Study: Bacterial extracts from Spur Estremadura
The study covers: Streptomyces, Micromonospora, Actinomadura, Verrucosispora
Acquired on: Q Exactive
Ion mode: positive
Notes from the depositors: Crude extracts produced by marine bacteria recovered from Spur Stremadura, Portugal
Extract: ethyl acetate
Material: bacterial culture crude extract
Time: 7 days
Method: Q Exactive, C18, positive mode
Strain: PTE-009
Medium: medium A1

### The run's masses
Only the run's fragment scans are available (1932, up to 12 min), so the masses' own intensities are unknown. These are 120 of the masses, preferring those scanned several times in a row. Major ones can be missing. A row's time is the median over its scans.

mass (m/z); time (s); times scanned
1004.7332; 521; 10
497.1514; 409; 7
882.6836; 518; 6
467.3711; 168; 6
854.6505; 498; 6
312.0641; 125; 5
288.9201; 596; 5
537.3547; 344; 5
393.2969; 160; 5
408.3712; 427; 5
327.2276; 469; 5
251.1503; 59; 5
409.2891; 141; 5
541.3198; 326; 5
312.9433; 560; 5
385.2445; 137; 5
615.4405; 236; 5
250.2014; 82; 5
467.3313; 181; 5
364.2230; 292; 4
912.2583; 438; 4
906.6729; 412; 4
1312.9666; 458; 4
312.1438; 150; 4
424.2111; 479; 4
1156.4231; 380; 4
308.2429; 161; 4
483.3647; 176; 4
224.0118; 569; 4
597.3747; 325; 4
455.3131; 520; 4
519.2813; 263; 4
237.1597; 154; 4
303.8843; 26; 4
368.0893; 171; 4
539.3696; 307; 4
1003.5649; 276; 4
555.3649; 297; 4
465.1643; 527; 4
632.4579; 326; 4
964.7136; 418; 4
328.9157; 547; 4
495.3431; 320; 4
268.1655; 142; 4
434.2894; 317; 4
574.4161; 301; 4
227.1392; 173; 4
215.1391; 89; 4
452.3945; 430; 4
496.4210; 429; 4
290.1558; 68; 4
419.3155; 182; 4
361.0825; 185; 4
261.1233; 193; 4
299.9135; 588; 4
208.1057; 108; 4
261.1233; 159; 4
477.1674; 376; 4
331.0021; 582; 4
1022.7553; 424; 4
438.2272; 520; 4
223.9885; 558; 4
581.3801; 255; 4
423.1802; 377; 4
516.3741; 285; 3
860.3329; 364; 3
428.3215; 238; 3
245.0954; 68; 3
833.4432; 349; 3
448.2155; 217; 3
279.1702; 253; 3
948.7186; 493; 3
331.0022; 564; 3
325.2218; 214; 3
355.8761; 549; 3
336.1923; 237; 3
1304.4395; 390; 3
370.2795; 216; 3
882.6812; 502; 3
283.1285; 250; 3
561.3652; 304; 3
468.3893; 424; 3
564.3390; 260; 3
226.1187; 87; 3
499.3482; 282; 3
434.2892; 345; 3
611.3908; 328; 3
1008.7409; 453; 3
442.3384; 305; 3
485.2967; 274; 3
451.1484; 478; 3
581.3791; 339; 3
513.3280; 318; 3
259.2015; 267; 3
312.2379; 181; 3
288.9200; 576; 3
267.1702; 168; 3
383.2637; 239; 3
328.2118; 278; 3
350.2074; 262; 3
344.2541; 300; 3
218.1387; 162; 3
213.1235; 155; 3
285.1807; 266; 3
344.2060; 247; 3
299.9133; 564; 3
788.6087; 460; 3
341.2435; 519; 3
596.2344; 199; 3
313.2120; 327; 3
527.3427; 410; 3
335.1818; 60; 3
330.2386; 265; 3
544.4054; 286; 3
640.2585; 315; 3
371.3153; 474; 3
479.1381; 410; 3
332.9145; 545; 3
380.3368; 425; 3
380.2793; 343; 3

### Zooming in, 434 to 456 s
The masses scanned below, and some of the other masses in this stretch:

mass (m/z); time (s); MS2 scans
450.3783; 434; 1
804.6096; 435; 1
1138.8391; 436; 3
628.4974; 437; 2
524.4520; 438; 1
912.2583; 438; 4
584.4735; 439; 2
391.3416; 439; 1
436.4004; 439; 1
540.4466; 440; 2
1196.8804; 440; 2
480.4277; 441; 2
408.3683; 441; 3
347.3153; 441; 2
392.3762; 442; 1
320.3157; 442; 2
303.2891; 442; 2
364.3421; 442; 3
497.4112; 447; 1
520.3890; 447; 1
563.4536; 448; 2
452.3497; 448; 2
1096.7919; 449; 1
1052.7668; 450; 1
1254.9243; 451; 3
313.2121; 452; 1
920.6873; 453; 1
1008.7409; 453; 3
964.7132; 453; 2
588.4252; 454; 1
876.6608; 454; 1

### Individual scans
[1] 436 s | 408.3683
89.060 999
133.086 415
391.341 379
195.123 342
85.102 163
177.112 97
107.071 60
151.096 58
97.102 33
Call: Tentatively 2-[2-[2-(2-tetradecoxyethoxy)ethoxy]ethoxy]ethanol, CCCCCCCCCCCCCCOCCOCCOCCOCCO or a related isomer (C22H46O5, [M+NH4]+). (p = 0.69).
Peaks:
85.102 C6H13+
107.071 C4H11O3+
151.096 C6H15O4+
195.123 C8H19O5+
391.341 C22H47O5+ (NH3 lost)

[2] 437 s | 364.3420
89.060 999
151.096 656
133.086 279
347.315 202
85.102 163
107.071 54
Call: Tentatively 2-[2-(2-tetradecoxyethoxy)ethoxy]ethanol, CCCCCCCCCCCCCCOCCOCCOCCO or a related isomer (C20H42O4, [M+NH4]+). (p = 0.61). Likely class: Organooxygen compounds.
Peaks:
85.102 C6H13+
107.071 C4H11O3+
151.096 C6H15O4+
347.315 C20H43O4+ (NH3 lost)

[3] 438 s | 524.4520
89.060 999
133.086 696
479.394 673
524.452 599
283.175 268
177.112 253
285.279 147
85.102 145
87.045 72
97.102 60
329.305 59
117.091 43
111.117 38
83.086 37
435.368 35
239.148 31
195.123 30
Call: Tentatively CCCCCCCCCCCCCCCCOCCOCCOCCOCCOCCOCCO or a related isomer (C28H58O7, [M+NH4]+). (p = 0.50).
Peaks:
85.102 C6H13+
87.045 C4H7O2+
97.102 C7H13+
117.091 C6H13O2+
283.175 C12H27O7+
285.279 C18H37O2+
479.394 C26H55O7+ (C2H7N lost)
524.452 precursor

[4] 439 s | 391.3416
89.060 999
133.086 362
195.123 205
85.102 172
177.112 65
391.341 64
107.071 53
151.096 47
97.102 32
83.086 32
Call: Comes out with scan 1, and together they fit one molecule, C22H46O5, as [M+NH4]+ there and [M+H]+ here. That would make the ion C22H47O5+.
Peaks:
85.102 C6H13+
107.071 C4H11O3+
151.096 C6H15O4+
195.123 C8H19O5+
391.341 precursor

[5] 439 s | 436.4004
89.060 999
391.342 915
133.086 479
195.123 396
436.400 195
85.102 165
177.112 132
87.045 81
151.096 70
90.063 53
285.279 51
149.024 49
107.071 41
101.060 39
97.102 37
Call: Ion C24H54NO5+, likely [M+NH4]+ of C24H50O5; structure open. (p = 0.82).
Chance of each structure for C24H50O5 [M+NH4]+:
2-[2-[2-(2-hexadecoxyethoxy)ethoxy]ethoxy]ethanol, CCCCCCCCCCCCCCCCOCCOCCOCCOCCO (0.50)
other (0.50)
Peaks:
85.102 C6H13+
87.045 C4H7O2+
107.071 C4H11O3+
151.096 C6H15O4+
195.123 C8H19O5+
391.342 C22H47O5+ (C2H7N lost)
436.400 precursor

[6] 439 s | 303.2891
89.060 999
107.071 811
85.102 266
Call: Tentatively 2-(2-tetradecoxyethoxy)ethanol, CCCCCCCCCCCCCCOCCOCCO or a related isomer (C18H38O3, [M+H]+). (p = 0.52).
Peaks:
85.102 C6H13+
107.071 C4H11O3+

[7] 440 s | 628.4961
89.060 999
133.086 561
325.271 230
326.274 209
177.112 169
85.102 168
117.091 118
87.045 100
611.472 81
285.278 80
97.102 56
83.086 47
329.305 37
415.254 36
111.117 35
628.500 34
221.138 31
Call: Tentatively CCCCCCCCCCCCCCOCCOCCOCCOCCOCCOCCOCCOCCOCCO or a related isomer (C32H66O10, [M+NH4]+). (p = 0.51). Likely class: Organooxygen compounds.
Chance of each structure for C32H66O10 [M+NH4]+:
CCCCCCCCCCCCCCOCCOCCOCCOCCOCCOCCOCCOCCOCCO (0.41)
other (0.59)
Peaks:
83.086 C6H11+
85.102 C6H13+
87.045 C4H7O2+
89.060 C4H9O2+
97.102 C7H13+
117.091 C6H13O2+
133.086 C6H13O3+
177.112 C8H17O4+
285.278 C18H37O2+
325.271 C20H37O3+
611.472 C32H67O10+ (NH3 lost)
628.500 precursor

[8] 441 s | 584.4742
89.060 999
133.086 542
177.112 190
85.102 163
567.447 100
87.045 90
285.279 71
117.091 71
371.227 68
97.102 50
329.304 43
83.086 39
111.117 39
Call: Tentatively CCCCCCCCCCCCCCOCCOCCOCCOCCOCCOCCOCCOCCO or a related isomer (C30H62O9, [M+NH4]+). (p = 0.65).
Peaks:
85.102 C6H13+
87.045 C4H7O2+
89.060 C4H9O2+
97.102 C7H13+
117.091 C6H13O2+
133.086 C6H13O3+
177.112 C8H17O4+
285.279 C18H37O2+
371.227 C16H35O9+
567.447 C30H63O9+ (NH3 lost)

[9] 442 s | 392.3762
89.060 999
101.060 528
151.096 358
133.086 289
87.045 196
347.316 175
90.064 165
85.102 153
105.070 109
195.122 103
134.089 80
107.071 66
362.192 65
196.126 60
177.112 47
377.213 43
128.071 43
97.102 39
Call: Tentatively 2-[2-(2-hexadecoxyethoxy)ethoxy]ethanol, CCCCCCCCCCCCCCCCOCCOCCOCCO or a related isomer (C22H46O4, [M+NH4]+). This scan alone may not settle the call. (p = 0.51).
Peaks:
85.102 C6H13+
87.045 C4H7O2+
101.060 C5H9O2+
105.070 C8H9+
107.071 C4H11O3+
151.096 C6H15O4+
347.316 C20H43O4+ (C2H7N lost)

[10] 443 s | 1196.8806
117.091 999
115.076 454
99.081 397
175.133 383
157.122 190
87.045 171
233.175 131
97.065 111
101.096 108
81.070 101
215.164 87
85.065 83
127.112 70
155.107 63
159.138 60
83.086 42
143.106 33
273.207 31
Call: [M+NH4]+ of C60H122O21; best candidate, uncertain: CC(O)COC(C)COC(C)COC(C)COC(C)COC(C)COC(C)COC(C)COC(C)COC(C)COC(C)COC(C)COC(C)COC(C)COC(C)COC(C)COC(C)COC(C)COC(C)COC(C)CO. (p = 0.65).
Chance of each structure for C60H122O21 [M+NH4]+:
CC(O)COC(C)COC(C)COC(C)COC(C)COC(C)COC(C)COC(C)COC(C)COC(C)COC(C)COC(C)COC(C)COC(C)COC(C)COC(C)COC(C)COC(C)COC(C)COC(C)CO (0.65)
other (0.35)
Peaks:
81.070 C6H9+
83.086 C6H11+
85.065 C5H9O+
87.045 C4H7O2+
97.065 C6H9O+
99.081 C6H11O+
101.096 C6H13O+
115.076 C6H11O2+
117.091 C6H13O2+
127.112 C8H15O+
155.107 C9H15O2+
157.122 C9H17O2+
159.138 C9H19O2+
175.133 C9H19O3+
215.164 C12H23O3+
233.175 C12H25O4+

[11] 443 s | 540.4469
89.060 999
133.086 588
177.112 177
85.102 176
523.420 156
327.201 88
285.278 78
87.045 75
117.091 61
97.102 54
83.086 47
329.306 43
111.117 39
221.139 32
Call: Tentatively CCCCCCCCCCCCCCOCCOCCOCCOCCOCCOCCOCCO or a related isomer (C28H58O8, [M+NH4]+). (p = 0.53). Likely class: Organooxygen compounds.
Peaks:
83.086 C6H11+
85.102 C6H13+
87.045 C4H7O2+
97.102 C7H13+
117.091 C6H13O2+
285.278 C18H37O2+
327.201 C14H31O8+
523.420 C28H59O8+ (NH3 lost)

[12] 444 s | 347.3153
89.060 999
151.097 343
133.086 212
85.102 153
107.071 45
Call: Elutes with scan 2, and together they fit one molecule, C20H42O4, as [M+NH4]+ there and [M+H]+ here. So this ion is probably C20H43O4+.
Peaks:
85.102 C6H13+
107.071 C4H11O3+
151.097 C6H15O4+

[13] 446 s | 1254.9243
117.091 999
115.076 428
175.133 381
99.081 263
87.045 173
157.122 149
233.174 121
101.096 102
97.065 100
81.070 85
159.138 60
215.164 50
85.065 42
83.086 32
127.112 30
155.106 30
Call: [M+NH4]+ of C63H128O22, probably CC(O)COC(C)COC(C)COC(C)COC(C)COC(C)COC(C)COC(C)COC(C)COC(C)COC(C)COC(C)COC(C)COC(C)COC(C)COC(C)COC(C)COC(C)COC(C)COC(C)COC(C)CO. (p = 0.76).
Chance of each structure for C63H128O22 [M+NH4]+:
CC(O)COC(C)COC(C)COC(C)COC(C)COC(C)COC(C)COC(C)COC(C)COC(C)COC(C)COC(C)COC(C)COC(C)COC(C)COC(C)COC(C)COC(C)COC(C)COC(C)COC(C)CO (0.76)
other (0.24)
Peaks:
81.070 C6H9+
85.065 C5H9O+
87.045 C4H7O2+
97.065 C6H9O+
99.081 C6H11O+
101.096 C6H13O+
115.076 C6H11O2+
117.091 C6H13O2+
157.122 C9H17O2+
159.138 C9H19O2+
175.133 C9H19O3+
215.164 C12H23O3+
233.174 C12H25O4+

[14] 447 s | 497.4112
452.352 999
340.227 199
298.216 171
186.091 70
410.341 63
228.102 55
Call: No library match. Candidate ion formulas, none certain: C32H53N2O2+, score 0.48. Mass differences fit C2H7N to 452.352.

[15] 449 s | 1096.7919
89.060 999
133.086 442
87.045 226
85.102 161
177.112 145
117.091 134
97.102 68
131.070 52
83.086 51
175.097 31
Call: Tentatively CCCCCCCCCCCCCCCCOCCOCCOCCOCCOCCOCCOCCOCCOCCOCCOCCOCCOCCOCCOCCOCCOCCOCCOCCO or a related isomer (C54H110O20, [M+NH4]+). (p = 0.51).
Chance of each structure for C54H110O20 [M+NH4]+:
CCCCCCCCCCCCCCCCOCCOCCOCCOCCOCCOCCOCCOCCOCCOCCOCCOCCOCCOCCOCCOCCOCCOCCOCCO (0.36)
other (0.64)
Peaks:
83.086 C6H11+
85.102 C6H13+
87.045 C4H7O2+
89.060 C4H9O2+
97.102 C7H13+
117.091 C6H13O2+
131.070 C6H11O3+
133.086 C6H13O3+
177.112 C8H17O4+

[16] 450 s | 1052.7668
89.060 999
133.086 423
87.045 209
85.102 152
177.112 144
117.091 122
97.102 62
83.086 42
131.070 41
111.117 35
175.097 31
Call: Tentatively CCCCCCCCCCCCCCCCOCCOCCOCCOCCOCCOCCOCCOCCOCCOCCOCCOCCOCCOCCOCCOCCOCCOCCO or a related isomer (C52H106O19, [M+NH4]+). (p = 0.68). Likely class: Organooxygen compounds.
Peaks:
83.086 C6H11+
85.102 C6H13+
87.045 C4H7O2+
89.060 C4H9O2+
97.102 C7H13+
117.091 C6H13O2+
131.070 C6H11O3+
133.086 C6H13O3+
177.112 C8H17O4+

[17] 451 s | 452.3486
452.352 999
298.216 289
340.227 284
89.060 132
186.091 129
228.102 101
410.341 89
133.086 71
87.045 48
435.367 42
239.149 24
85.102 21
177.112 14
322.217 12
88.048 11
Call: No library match. No formula scored well. Mass differences fit C2H2O to 410.341. By mass alone: 89.060 C4H9O2+, 87.045 C4H7O2+, 85.102 C6H13+. Often a marker: 89.060 (polyethylene glycol unit); isomers are possible.

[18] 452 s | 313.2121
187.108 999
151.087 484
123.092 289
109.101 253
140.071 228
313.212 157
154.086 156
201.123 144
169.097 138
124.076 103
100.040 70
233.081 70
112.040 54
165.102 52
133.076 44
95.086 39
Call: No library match. Candidate ion formulas, none certain: C16H29N2O4+, score 0.28.

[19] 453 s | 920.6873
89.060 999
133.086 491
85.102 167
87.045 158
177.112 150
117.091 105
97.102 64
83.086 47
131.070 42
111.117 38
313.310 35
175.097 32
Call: Tentatively CCCCCCCCCCCCCCCCOCCOCCOCCOCCOCCOCCOCCOCCOCCOCCOCCOCCOCCOCCOCCO or a related isomer (C46H94O16, [M+NH4]+). (p = 0.51). Likely class: Organooxygen compounds.
Chance of each structure for C46H94O16 [M+NH4]+:
CCCCCCCCCCCCCCCCOCCOCCOCCOCCOCCOCCOCCOCCOCCOCCOCCOCCOCCOCCOCCO (0.37)
other (0.63)
Peaks:
83.086 C6H11+
85.102 C6H13+
87.045 C4H7O2+
89.060 C4H9O2+
97.102 C7H13+
117.091 C6H13O2+
131.070 C6H11O3+
133.086 C6H13O3+
177.112 C8H17O4+

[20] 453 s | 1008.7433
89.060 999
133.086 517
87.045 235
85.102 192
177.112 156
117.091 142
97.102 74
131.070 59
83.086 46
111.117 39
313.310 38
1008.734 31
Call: Tentatively CCCCCCCCCCCCCCCCOCCOCCOCCOCCOCCOCCOCCOCCOCCOCCOCCOCCOCCOCCOCCOCCOCCO or a related isomer (C50H102O18, [M+NH4]+). (p = 0.56).
Peaks:
83.086 C6H11+
85.102 C6H13+
87.045 C4H7O2+
89.060 C4H9O2+
97.102 C7H13+
117.091 C6H13O2+
131.070 C6H11O3+
133.086 C6H13O3+
177.112 C8H17O4+
1008.734 precursor

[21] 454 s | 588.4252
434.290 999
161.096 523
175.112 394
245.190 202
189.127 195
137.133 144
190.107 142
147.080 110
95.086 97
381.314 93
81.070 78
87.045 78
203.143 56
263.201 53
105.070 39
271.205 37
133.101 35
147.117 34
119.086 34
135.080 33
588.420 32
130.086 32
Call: Tentative composition C35H58NO6+. (p = 0.58).
Peaks:
81.070 C6H9+
87.045 C4H7O2+
95.086 C7H11+
137.133 C10H17+
147.080 C10H11O+
161.096 C11H13O+
175.112 C12H15O+
189.127 C13H17O+
190.107 C8H16NO4+
203.143 C14H19O+
245.190 C17H25O+
263.201 C17H27O2+
381.314 C27H41O+
434.290 C25H40NO5+

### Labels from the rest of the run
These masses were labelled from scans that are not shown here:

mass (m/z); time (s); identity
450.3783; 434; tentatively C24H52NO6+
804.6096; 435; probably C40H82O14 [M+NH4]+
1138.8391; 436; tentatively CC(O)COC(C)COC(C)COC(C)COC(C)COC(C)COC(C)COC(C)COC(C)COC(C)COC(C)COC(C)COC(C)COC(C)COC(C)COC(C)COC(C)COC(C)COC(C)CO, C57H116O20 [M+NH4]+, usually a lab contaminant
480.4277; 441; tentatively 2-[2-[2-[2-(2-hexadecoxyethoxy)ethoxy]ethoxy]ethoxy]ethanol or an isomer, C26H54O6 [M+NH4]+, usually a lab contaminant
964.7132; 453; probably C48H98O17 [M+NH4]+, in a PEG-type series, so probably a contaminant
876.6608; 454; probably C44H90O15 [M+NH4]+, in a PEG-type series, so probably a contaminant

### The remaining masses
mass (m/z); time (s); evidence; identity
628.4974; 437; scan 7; tentatively CCCCCCCCCCCCCCOCCOCCOCCOCCOCCOCCOCCOCCOCCO or an isomer, C32H66O10 [M+NH4]+, usually a lab contaminant
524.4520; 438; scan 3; tentatively CCCCCCCCCCCCCCCCOCCOCCOCCOCCOCCOCCO or an isomer, C28H58O7 [M+NH4]+, usually a lab contaminant
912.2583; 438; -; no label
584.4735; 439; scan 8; tentatively CCCCCCCCCCCCCCOCCOCCOCCOCCOCCOCCOCCOCCO or an isomer, C30H62O9 [M+NH4]+, usually a lab contaminant
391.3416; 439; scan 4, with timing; probably [M+H]+ of the molecule that gives 408.3683 (C22H46O5), usually a lab contaminant
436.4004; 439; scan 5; probably C24H50O5 [M+NH4]+, in a PEG-type series, so probably a contaminant
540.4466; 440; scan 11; tentatively CCCCCCCCCCCCCCOCCOCCOCCOCCOCCOCCOCCO or an isomer, C28H58O8 [M+NH4]+, usually a lab contaminant
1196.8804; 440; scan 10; tentatively CC(O)COC(C)COC(C)COC(C)COC(C)COC(C)COC(C)COC(C)COC(C)COC(C)COC(C)COC(C)COC(C)COC(C)COC(C)COC(C)COC(C)COC(C)COC(C)COC(C)CO, C60H122O21 [M+NH4]+, usually a lab contaminant
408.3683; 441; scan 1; tentatively 2-[2-[2-(2-tetradecoxyethoxy)ethoxy]ethoxy]ethanol or an isomer, C22H46O5 [M+NH4]+, usually a lab contaminant
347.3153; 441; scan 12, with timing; probably [M+H]+ of the molecule that gives 364.3421 (tentatively 2-[2-(2-tetradecoxyethoxy)ethoxy]ethanol or an isomer), usually a lab contaminant
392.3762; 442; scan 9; tentatively 2-[2-(2-hexadecoxyethoxy)ethoxy]ethanol or an isomer, C22H46O4 [M+NH4]+, usually a lab contaminant
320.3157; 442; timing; probably [M+NH4]+ of the molecule that gives 303.2891 (tentatively 2-(2-tetradecoxyethoxy)ethanol or an isomer), usually a lab contaminant
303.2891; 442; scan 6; tentatively 2-(2-tetradecoxyethoxy)ethanol or an isomer, C18H38O3 [M+H]+, usually a lab contaminant
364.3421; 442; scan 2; tentatively 2-[2-(2-tetradecoxyethoxy)ethoxy]ethanol or an isomer, C20H42O4 [M+NH4]+, usually a lab contaminant
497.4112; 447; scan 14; no label
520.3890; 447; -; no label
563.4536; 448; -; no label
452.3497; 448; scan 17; no label
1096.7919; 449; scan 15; tentatively CCCCCCCCCCCCCCCCOCCOCCOCCOCCOCCOCCOCCOCCOCCOCCOCCOCCOCCOCCOCCOCCOCCOCCOCCO or an isomer, C54H110O20 [M+NH4]+, usually a lab contaminant
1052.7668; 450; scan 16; tentatively CCCCCCCCCCCCCCCCOCCOCCOCCOCCOCCOCCOCCOCCOCCOCCOCCOCCOCCOCCOCCOCCOCCOCCO or an isomer, C52H106O19 [M+NH4]+, usually a lab contaminant
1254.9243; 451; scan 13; likely CC(O)COC(C)COC(C)COC(C)COC(C)COC(C)COC(C)COC(C)COC(C)COC(C)COC(C)COC(C)COC(C)COC(C)COC(C)COC(C)COC(C)COC(C)COC(C)COC(C)COC(C)CO, C63H128O22 [M+NH4]+, usually a lab contaminant
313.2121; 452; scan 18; no label
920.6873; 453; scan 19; tentatively CCCCCCCCCCCCCCCCOCCOCCOCCOCCOCCOCCOCCOCCOCCOCCOCCOCCOCCOCCOCCO or an isomer, C46H94O16 [M+NH4]+, usually a lab contaminant
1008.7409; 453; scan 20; tentatively CCCCCCCCCCCCCCCCOCCOCCOCCOCCOCCOCCOCCOCCOCCOCCOCCOCCOCCOCCOCCOCCOCCO or an isomer, C50H102O18 [M+NH4]+, usually a lab contaminant
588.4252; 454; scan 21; tentatively C35H58NO6+

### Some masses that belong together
- At 441 s, 2 masses probably come from one molecule, tentatively 2-[2-[2-(2-tetradecoxyethoxy)ethoxy]ethoxy]ethanol or an isomer (C22H46O5), usually a lab contaminant: 408.3683 [M+NH4]+ and 391.3416 [M+H]+.
- At 442 s, 2 masses probably come from one molecule, tentatively 2-(2-tetradecoxyethoxy)ethanol or an isomer (C18H38O3), usually a lab contaminant: 303.2891 [M+H]+ and 320.3157 [M+NH4]+.
- At 442 s, 2 masses probably come from one molecule, tentatively 2-[2-(2-tetradecoxyethoxy)ethoxy]ethanol or an isomer (C20H42O4), usually a lab contaminant: 364.3421 [M+NH4]+ and 347.3153 [M+H]+.